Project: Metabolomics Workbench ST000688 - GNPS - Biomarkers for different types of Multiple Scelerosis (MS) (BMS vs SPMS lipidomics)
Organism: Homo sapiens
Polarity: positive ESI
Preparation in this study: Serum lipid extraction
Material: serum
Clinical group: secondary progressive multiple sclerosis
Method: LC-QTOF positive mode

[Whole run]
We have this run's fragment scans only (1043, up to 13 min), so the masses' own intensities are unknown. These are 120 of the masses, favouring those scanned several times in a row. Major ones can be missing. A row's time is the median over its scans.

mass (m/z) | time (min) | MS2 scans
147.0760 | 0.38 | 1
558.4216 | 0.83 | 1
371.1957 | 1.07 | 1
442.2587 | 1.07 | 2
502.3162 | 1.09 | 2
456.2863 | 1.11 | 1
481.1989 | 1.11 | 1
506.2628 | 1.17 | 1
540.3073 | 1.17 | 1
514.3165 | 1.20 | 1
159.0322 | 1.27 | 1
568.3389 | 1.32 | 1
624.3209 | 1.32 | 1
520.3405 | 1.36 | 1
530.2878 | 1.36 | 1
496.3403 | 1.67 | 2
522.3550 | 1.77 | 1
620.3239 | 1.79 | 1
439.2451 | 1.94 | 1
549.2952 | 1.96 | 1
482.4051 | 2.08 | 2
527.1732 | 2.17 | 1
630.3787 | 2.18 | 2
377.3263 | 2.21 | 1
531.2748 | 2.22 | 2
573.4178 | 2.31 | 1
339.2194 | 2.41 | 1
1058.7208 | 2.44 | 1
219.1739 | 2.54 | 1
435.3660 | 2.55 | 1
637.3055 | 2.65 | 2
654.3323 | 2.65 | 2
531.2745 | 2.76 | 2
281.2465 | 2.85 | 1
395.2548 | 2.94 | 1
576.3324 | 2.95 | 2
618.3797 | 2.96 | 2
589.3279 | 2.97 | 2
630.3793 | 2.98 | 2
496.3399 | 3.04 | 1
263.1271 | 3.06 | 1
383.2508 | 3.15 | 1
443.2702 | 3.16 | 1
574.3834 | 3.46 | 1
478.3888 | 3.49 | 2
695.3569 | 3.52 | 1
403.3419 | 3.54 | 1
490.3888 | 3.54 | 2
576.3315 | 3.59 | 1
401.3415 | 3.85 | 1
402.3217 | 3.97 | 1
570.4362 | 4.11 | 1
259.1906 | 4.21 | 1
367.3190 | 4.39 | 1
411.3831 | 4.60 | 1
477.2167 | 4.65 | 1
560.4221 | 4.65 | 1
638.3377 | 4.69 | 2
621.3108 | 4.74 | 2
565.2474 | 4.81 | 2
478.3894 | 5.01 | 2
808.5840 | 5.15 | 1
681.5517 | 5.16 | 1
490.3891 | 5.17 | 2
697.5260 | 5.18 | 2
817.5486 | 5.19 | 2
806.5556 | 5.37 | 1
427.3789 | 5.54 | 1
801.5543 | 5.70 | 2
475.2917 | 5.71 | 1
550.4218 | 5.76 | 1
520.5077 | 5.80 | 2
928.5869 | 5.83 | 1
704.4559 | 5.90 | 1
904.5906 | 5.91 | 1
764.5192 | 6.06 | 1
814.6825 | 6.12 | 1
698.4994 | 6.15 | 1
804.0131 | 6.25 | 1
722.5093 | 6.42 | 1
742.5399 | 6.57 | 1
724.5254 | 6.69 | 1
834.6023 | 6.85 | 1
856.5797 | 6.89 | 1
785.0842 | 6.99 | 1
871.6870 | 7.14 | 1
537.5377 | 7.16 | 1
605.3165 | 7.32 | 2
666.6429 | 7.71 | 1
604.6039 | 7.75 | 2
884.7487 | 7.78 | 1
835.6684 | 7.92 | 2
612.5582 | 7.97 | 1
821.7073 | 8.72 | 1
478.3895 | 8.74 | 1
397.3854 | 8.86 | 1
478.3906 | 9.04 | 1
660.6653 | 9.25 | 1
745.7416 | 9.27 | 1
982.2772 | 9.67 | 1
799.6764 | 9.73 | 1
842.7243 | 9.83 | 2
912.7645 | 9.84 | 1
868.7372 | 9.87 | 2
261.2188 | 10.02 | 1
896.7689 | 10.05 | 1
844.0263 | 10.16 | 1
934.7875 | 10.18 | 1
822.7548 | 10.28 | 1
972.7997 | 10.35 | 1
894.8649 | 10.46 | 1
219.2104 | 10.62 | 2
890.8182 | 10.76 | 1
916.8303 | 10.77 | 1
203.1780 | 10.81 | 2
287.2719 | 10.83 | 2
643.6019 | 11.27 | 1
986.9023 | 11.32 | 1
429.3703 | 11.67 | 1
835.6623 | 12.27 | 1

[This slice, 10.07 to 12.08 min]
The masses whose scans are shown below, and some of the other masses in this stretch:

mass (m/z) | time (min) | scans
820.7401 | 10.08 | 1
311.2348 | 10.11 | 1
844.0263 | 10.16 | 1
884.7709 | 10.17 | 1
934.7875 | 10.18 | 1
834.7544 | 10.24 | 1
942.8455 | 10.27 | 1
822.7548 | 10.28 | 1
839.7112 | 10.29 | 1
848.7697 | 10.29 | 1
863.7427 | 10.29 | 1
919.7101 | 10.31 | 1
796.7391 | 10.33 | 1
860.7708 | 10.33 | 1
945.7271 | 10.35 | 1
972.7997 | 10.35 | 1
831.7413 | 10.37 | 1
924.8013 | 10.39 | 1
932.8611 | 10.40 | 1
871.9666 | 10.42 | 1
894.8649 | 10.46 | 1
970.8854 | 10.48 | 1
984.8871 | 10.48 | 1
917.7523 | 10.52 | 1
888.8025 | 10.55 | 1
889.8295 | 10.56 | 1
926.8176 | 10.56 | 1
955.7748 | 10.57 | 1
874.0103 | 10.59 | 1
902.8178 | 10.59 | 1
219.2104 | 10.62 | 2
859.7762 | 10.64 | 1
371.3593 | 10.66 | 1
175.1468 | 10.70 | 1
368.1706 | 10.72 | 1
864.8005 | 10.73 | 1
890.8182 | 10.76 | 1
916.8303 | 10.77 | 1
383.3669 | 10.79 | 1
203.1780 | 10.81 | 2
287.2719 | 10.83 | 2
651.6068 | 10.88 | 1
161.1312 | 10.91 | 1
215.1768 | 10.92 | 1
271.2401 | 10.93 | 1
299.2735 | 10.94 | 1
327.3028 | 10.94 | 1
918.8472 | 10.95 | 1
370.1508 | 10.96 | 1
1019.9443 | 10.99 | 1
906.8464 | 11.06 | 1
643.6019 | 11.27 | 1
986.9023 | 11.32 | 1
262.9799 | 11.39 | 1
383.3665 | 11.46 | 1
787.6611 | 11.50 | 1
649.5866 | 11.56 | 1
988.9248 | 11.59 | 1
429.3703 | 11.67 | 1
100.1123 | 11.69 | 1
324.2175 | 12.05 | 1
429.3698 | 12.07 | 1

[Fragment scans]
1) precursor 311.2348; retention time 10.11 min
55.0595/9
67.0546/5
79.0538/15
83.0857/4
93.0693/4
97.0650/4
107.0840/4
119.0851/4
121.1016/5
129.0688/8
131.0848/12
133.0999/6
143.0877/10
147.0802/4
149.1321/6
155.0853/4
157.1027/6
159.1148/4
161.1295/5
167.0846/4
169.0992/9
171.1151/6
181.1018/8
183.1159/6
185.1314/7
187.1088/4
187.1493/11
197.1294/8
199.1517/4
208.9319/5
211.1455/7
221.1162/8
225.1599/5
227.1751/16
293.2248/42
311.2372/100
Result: Ion formula probably C22H31O+. The call may need more than this one scan. Estimated probability 0.56.
Annotated peaks: 311.2372 precursor; 293.2248 C22H29+ (loss of H2O); 185.1314 C14H17+ (loss of C8H14O); 183.1159 C14H15+ (loss of C8H16O); 181.1018 C14H13+ (loss of C8H18O); 171.1151 C13H15+ (loss of C9H16O); 167.0846 C13H11+ (loss of C9H20O); 155.0853 C12H11+ (loss of C10H20O); 149.1321 C11H17+ (loss of C11H14O); 147.0802 C10H11O+ (loss of C12H20); 133.0999 C10H13+ (loss of C12H18O); 131.0848 C10H11+ (loss of C12H20O); 129.0688 C10H9+ (loss of C12H22O); 121.1016 C9H13+ (loss of C13H18O); 119.0851 C9H11+ (loss of C13H20O); 107.0840 C8H11+; 97.0650 C6H9O+; 93.0693 C7H9+; 83.0857 C6H11+; 79.0538 C6H7+; 67.0546 C5H7+

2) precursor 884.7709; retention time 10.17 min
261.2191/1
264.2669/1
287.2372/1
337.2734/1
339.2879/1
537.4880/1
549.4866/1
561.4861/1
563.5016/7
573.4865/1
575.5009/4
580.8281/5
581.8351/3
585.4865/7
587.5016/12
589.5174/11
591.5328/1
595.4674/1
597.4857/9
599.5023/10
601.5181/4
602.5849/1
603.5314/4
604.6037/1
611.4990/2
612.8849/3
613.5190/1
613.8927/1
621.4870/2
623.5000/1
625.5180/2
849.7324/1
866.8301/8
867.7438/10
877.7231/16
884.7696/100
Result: triacylglycerol; TG 53:5; C56H98O6; [M+NH4]+.
Annotated peaks: 884.7696 precursor; 867.7438 C56H99O6+ (loss of NH3); 849.7324 C56H97O5+ (loss of H2O + NH3); 625.5180 C41H69O4+; 613.5190 C40H69O4+; 611.4990 C40H67O4+; 604.6037 C40H78NO2+; 603.5314 C39H71O4+; 602.5849 C40H76NO2+; 601.5181 C39H69O4+; 599.5023 C39H67O4+; 597.4857 C39H65O4+; 591.5328 C38H71O4+; 589.5174 C38H69O4+; 587.5016 C38H67O4+; 585.4865 C38H65O4+; 575.5009 C37H67O4+; 573.4865 C37H65O4+; 563.5016 C36H67O4+; 561.4861 C36H65O4+; 549.4866 C35H65O4+; 537.4880 C34H65O4+; 339.2879 C21H39O3+; 337.2734 C21H37O3+; 287.2372 C20H31O+; 264.2669 C18H34N+; 261.2191 C18H29O+

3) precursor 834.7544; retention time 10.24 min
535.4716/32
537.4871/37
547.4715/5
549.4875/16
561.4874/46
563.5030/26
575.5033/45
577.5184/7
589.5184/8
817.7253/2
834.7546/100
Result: Lipid: TG 49:2 (C52H96O6, [M+NH4]+).
Annotated peaks: 834.7546 precursor; 817.7253 C52H97O6+ (loss of NH3); 589.5184 C38H69O4+; 577.5184 C37H69O4+; 575.5033 C37H67O4+; 563.5030 C36H67O4+; 561.4874 C36H65O4+; 549.4875 C35H65O4+; 547.4715 C35H63O4+; 537.4871 C34H65O4+; 535.4716 C34H63O4+

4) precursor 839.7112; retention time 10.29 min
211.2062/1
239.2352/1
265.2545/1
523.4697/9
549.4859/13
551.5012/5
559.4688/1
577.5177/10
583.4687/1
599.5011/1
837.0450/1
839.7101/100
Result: Comes out with scan 3, and the two masses fit one molecule, C52H96O6, as [M+NH4]+ there and [M+Na]+ here. The ion is then C52H96NaO6+.
Annotated peaks: 839.7101 precursor; 583.4687 C36H64NaO4+; 239.2352 C16H31O+; 211.2062 C14H27O+

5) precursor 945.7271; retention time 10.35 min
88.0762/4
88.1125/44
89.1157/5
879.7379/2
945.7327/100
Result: Ion formula C59H102KO6+; adduct and structure open. Another ion of the same compound would help confirm this.

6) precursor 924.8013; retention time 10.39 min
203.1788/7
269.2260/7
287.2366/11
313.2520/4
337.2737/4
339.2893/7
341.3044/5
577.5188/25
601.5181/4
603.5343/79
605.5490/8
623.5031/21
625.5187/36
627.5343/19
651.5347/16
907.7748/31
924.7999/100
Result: Level 3: TG 56:6 | C59H102O6 | [M+NH4]+.
Annotated peaks: 924.7999 precursor; 907.7748 C59H103O6+ (loss of NH3); 651.5347 C43H71O4+; 627.5343 C41H71O4+; 625.5187 C41H69O4+; 623.5031 C41H67O4+; 605.5490 C39H73O4+; 603.5343 C39H71O4+; 601.5181 C39H69O4+; 577.5188 C37H69O4+; 341.3044 C21H41O3+; 339.2893 C21H39O3+; 337.2737 C21H37O3+; 313.2520 C22H33O+; 287.2366 C20H31O+; 269.2260 C20H29+; 203.1788 C15H23+

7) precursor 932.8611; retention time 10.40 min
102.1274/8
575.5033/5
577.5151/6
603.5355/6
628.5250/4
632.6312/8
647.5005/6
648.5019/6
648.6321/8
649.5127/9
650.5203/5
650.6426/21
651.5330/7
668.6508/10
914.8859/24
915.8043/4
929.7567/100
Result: Ion formula C59H114NO6+; adduct and structure open.

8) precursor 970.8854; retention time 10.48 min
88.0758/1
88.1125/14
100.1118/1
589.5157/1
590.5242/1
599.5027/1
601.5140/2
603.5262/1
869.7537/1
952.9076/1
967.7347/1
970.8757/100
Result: Ion formula probably C62H116NO6+. Estimated probability 0.65.
Annotated peaks: 970.8757 precursor; 869.7537 C56H101O6+ (loss of C6H15N); 601.5140 C39H69O4+; 599.5027 C39H67O4+; 589.5157 C38H69O4+

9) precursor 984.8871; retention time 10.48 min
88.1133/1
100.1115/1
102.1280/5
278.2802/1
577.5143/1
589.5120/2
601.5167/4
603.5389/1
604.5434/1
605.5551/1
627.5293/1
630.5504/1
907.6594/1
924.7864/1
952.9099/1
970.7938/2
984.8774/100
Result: Fragments with one fitting formula: 102.1280 C6H16N+, 100.1115 C6H14N+.

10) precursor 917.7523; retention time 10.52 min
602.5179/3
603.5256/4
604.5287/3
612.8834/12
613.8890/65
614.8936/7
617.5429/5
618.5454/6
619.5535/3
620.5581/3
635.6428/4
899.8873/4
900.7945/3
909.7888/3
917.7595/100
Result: Ion formula probably C58H102NaO6+. Another ion of the same compound would help confirm this.

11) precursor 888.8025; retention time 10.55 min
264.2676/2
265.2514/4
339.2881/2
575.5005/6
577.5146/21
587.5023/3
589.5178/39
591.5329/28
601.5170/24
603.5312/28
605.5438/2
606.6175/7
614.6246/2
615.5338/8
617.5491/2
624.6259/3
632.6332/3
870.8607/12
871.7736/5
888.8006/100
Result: Lipid: TG 53:3 (C56H102O6, [M+NH4]+).
Annotated peaks: 888.8006 precursor; 871.7736 C56H103O6+ (loss of NH3); 632.6332 C42H82NO2+; 624.6259 C40H82NO3+; 617.5491 C40H73O4+; 615.5338 C40H71O4+; 614.6246 C42H80NO+; 606.6175 C40H80NO2+; 605.5438 C39H73O4+; 603.5312 C39H71O4+; 601.5170 C39H69O4+; 591.5329 C38H71O4+; 589.5178 C38H69O4+; 587.5023 C38H67O4+; 577.5146 C37H69O4+; 575.5005 C37H67O4+; 339.2881 C21H39O3+; 265.2514 C18H33O+; 264.2676 C18H34N+

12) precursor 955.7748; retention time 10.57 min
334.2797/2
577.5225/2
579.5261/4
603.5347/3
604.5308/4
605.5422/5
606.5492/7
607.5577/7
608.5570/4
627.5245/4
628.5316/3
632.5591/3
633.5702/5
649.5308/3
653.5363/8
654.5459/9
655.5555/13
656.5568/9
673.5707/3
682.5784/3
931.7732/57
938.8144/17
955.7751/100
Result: Ion formula probably C61H104NaO6+.
Annotated peaks: 955.7751 precursor; 607.5577 C37H76NaO4+; 605.5422 C37H74NaO4+; 579.5261 C35H72NaO4+

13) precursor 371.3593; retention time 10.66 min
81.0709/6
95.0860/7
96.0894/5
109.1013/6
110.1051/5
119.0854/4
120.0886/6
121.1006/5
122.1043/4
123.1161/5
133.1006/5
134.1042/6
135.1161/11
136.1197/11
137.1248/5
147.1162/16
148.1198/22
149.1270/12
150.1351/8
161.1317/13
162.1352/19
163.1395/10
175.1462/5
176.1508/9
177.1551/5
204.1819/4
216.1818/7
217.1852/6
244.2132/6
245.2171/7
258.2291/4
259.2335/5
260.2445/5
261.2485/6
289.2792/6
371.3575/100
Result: Fragments with one fitting formula: 161.1317 C12H17+, 149.1270 C6H17N2O2+, 147.1162 C11H15+, 135.1161 C10H15+, 133.1006 C10H13+, 123.1161 C9H15+, 121.1006 C9H13+, 119.0854 C9H11+, 109.1013 C8H13+, 95.0860 C7H11+.

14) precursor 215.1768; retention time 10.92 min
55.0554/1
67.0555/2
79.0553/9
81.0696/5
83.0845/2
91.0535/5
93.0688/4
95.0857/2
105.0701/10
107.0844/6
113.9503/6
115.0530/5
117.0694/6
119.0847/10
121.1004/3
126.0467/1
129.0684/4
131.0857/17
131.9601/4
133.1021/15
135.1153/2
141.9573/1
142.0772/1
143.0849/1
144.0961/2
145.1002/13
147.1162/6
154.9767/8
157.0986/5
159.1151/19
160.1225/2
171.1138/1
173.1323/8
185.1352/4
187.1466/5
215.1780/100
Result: Ion formula probably C16H23+. Estimated probability 0.90.
Annotated peaks: 215.1780 precursor; 187.1466 C14H19+ (loss of C2H4); 173.1323 C13H17+ (loss of C3H6); 159.1151 C12H15+ (loss of C4H8); 147.1162 C11H15+ (loss of C5H8); 145.1002 C11H13+ (loss of C5H10); 143.0849 C11H11+ (loss of C5H12); 135.1153 C10H15+ (loss of C6H8); 131.0857 C10H11+ (loss of C6H12); 129.0684 C10H9+ (loss of C6H14); 121.1004 C9H13+ (loss of C7H10); 119.0847 C9H11+ (loss of C7H12); 117.0694 C9H9+ (loss of C7H14); 115.0530 C9H7+ (loss of C7H16); 107.0844 C8H11+ (loss of C8H12); 105.0701 C8H9+ (loss of C8H14); 95.0857 C7H11+ (loss of C9H12); 93.0688 C7H9+ (loss of C9H14); 91.0535 C7H7+ (loss of C9H16); 83.0845 C6H11+ (loss of C10H12); 81.0696 C6H9+ (loss of C10H14)

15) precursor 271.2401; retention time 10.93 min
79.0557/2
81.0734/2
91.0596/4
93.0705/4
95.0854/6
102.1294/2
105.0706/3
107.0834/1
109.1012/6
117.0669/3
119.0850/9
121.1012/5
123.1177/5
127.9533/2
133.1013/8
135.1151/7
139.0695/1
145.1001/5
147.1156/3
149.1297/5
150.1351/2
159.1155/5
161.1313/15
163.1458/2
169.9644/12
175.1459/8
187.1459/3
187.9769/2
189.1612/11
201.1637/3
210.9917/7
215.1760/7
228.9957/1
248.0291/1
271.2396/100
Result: Ion formula probably C20H31+. A better scan would help confirm this.

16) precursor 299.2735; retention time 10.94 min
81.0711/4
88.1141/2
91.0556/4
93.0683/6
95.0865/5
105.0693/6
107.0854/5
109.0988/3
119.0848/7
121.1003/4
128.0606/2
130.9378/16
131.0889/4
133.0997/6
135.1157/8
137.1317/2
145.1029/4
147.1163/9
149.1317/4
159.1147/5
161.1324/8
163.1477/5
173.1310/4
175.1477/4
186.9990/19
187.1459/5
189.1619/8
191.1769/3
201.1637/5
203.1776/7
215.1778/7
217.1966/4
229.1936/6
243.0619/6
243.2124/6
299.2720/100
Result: Ion formula probably C22H35+. A better scan would help confirm this. Estimated probability 0.78.
Annotated peaks: 299.2720 precursor; 229.1936 C17H25+ (loss of C5H10); 215.1778 C16H23+ (loss of C6H12); 203.1776 C15H23+ (loss of C7H12); 201.1637 C15H21+ (loss of C7H14); 189.1619 C14H21+ (loss of C8H14); 175.1477 C13H19+ (loss of C9H16); 173.1310 C13H17+ (loss of C9H18); 163.1477 C12H19+ (loss of C10H16); 161.1324 C12H17+ (loss of C10H18); 149.1317 C11H17+ (loss of C11H18); 147.1163 C11H15+ (loss of C11H20); 137.1317 C10H17+ (loss of C12H18); 135.1157 C10H15+ (loss of C12H20); 133.0997 C10H13+ (loss of C12H22); 121.1003 C9H13+ (loss of C13H22); 119.0848 C9H11+ (loss of C13H24); 107.0854 C8H11+ (loss of C14H24); 105.0693 C8H9+ (loss of C14H26); 95.0865 C7H11+

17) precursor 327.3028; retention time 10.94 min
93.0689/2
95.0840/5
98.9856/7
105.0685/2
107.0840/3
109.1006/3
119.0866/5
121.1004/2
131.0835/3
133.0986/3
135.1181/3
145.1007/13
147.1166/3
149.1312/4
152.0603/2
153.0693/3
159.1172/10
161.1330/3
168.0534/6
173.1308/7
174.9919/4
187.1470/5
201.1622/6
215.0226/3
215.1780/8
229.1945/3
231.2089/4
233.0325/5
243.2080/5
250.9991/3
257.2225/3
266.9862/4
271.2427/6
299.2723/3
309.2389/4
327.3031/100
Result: Mass differences fit C2H4 to 299.2723. Fragments with one fitting formula: 161.1330 C12H17+, 159.1172 C12H15+, 147.1166 C11H15+, 145.1007 C11H13+, 121.1004 C9H13+, 109.1006 C8H13+. Ranked ion formulas (unconfirmed): C24H39+ 0.39.

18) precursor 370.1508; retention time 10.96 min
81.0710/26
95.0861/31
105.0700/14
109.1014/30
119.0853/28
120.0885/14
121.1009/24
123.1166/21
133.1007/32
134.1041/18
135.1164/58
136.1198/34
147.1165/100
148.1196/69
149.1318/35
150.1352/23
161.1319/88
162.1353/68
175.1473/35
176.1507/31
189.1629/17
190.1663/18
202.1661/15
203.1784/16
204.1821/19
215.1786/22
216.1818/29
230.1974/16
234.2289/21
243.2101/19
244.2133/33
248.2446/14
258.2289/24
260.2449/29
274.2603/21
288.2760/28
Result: Fragments with one fitting formula: 161.1319 C12H17+, 149.1318 C11H17+, 147.1165 C11H15+, 135.1164 C10H15+, 133.1007 C10H13+, 123.1166 C9H15+, 121.1009 C9H13+, 119.0853 C9H11+, 109.1014 C8H13+, 105.0700 C8H9+, 95.0861 C7H11+.

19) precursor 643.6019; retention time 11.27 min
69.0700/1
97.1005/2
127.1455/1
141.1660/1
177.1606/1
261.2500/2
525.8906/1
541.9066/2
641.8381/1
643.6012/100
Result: Fragments with one fitting formula: 97.1005 C7H13+, 69.0700 C5H9+.

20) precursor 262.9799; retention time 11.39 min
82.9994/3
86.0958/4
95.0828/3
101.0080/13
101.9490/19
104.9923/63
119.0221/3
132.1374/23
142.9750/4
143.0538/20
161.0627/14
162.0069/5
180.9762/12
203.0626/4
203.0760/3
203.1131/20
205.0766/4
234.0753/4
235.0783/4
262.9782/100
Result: Not annotated.

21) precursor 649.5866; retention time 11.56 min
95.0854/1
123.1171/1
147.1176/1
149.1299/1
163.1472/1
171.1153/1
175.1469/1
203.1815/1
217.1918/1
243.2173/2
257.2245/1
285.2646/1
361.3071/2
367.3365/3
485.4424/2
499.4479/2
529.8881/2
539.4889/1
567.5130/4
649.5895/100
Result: Ranked ion formulas (unconfirmed): C40H77N2O4+ 0.60. Under C40H77N2O4+: assigned ions: 567.5130 C39H67O2+, 499.4479 C29H59N2O4+, 257.2245 C19H29+, 217.1918 C11H25N2O2+, 175.1469 C13H19+, 171.1153 C13H15+, 163.1472 C12H19+, 147.1176 C11H15+, 123.1171 C9H15+, 95.0854 C7H11+.

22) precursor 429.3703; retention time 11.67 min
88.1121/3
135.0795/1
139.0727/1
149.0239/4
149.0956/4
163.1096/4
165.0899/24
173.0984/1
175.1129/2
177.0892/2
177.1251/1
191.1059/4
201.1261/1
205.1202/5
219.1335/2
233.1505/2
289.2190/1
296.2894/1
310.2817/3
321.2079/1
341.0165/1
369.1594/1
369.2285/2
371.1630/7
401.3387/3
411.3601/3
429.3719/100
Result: Ion formula probably C29H49O2+. Estimated probability 0.74.
Annotated peaks: 429.3719 precursor; 411.3601 C29H47O+ (loss of H2O); 401.3387 C27H45O2+ (loss of C2H4); 205.1202 C13H17O2+; 201.1261 C14H17O+; 191.1059 C12H15O2+; 177.0892 C11H13O2+; 165.0899 C10H13O2+; 149.0956 C10H13O+; 135.0795 C9H11O+

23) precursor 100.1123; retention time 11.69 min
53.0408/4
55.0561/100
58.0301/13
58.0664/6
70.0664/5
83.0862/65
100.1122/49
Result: Ion formula C6H14N+; adduct and structure open.

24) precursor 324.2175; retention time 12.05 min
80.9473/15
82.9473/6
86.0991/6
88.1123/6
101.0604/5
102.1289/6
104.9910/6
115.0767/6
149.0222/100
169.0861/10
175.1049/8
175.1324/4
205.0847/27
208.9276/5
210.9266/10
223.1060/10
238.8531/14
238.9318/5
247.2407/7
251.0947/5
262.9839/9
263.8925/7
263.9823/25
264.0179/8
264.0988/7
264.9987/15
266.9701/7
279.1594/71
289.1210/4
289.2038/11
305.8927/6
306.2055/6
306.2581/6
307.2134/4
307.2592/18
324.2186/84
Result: Ion formula probably C18H30NO4+. Estimated probability 0.82. Likely class: Benzene and substituted derivatives.
Annotated peaks: 324.2186 precursor; 306.2055 C18H28NO3+ (loss of H2O); 289.2038 C18H27NO2+•; 279.1594 C16H23O4+ (loss of C2H7N); 175.1324 C9H19O3+ (loss of C9H11NO); 169.0861 C9H13O3+ (loss of C9H17NO); 149.0222 C8H5O3+; 101.0604 C5H9O2+; 88.1123 C5H14N+

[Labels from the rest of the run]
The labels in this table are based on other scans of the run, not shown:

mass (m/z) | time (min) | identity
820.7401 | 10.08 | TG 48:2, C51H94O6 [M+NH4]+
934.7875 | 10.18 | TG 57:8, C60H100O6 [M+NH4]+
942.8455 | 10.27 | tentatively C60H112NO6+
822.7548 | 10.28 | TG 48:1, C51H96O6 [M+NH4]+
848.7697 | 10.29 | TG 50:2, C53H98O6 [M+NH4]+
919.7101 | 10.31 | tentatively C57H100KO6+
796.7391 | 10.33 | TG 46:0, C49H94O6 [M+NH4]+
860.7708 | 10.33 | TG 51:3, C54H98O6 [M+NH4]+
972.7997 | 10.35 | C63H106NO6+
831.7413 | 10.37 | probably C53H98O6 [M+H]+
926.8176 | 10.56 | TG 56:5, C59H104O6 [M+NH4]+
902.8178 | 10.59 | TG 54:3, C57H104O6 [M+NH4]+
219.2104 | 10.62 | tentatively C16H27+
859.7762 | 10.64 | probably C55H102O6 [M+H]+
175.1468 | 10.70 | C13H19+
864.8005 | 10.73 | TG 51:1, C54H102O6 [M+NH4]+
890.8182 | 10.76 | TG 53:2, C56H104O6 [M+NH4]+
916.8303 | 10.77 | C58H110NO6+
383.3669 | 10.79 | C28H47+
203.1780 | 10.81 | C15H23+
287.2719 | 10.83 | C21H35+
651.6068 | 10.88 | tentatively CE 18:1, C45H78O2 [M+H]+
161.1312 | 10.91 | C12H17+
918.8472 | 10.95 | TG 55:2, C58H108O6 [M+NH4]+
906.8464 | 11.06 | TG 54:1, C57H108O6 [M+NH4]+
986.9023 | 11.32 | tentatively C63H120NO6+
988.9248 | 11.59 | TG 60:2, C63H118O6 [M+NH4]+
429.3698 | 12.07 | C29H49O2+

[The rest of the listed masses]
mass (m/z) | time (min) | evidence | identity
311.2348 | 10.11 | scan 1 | tentatively C22H31O+
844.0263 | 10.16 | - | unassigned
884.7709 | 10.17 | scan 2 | TG 53:5, C56H98O6 [M+NH4]+
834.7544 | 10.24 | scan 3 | TG 49:2, C52H96O6 [M+NH4]+
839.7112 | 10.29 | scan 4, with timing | probably [M+Na]+ of the molecule that gives 834.7544 (TG 49:2)
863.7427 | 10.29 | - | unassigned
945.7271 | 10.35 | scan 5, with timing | probably [M+K]+ of the molecule that gives 924.8013 (TG 56:6)
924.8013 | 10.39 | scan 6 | TG 56:6, C59H102O6 [M+NH4]+
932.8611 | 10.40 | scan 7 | probably C59H114NO6+
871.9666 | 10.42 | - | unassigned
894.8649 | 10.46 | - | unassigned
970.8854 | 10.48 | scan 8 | tentatively C62H116NO6+
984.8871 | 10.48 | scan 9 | unassigned
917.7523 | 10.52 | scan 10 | tentatively C58H102NaO6+
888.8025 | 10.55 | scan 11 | TG 53:3, C56H102O6 [M+NH4]+
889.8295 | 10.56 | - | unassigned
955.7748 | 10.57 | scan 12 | tentatively C61H104NaO6+
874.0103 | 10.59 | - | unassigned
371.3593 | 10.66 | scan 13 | unassigned
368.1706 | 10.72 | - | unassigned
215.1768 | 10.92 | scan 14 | tentatively C16H23+
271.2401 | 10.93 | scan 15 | tentatively C20H31+
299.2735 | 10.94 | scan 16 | tentatively C22H35+
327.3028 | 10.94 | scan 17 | unassigned
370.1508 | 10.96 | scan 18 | unassigned
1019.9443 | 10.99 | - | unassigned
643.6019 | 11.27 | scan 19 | unassigned
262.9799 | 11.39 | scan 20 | unassigned
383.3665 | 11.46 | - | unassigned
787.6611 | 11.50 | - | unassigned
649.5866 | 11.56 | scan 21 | unassigned
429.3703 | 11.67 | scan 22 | tentatively C29H49O2+
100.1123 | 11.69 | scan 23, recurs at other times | probably C6H14N+ (perhaps background, or a peak's tail)
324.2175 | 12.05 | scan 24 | tentatively C18H30NO4+

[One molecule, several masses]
- At 10.24 min, 2 masses probably come from one molecule, TG 49:2 (C52H96O6): 834.7544 [M+NH4]+ and 839.7112 [M+Na]+.
- At 10.39 min, 2 masses probably come from one molecule, TG 56:6 (C59H102O6): 924.8013 [M+NH4]+ and 945.7271 [M+K]+.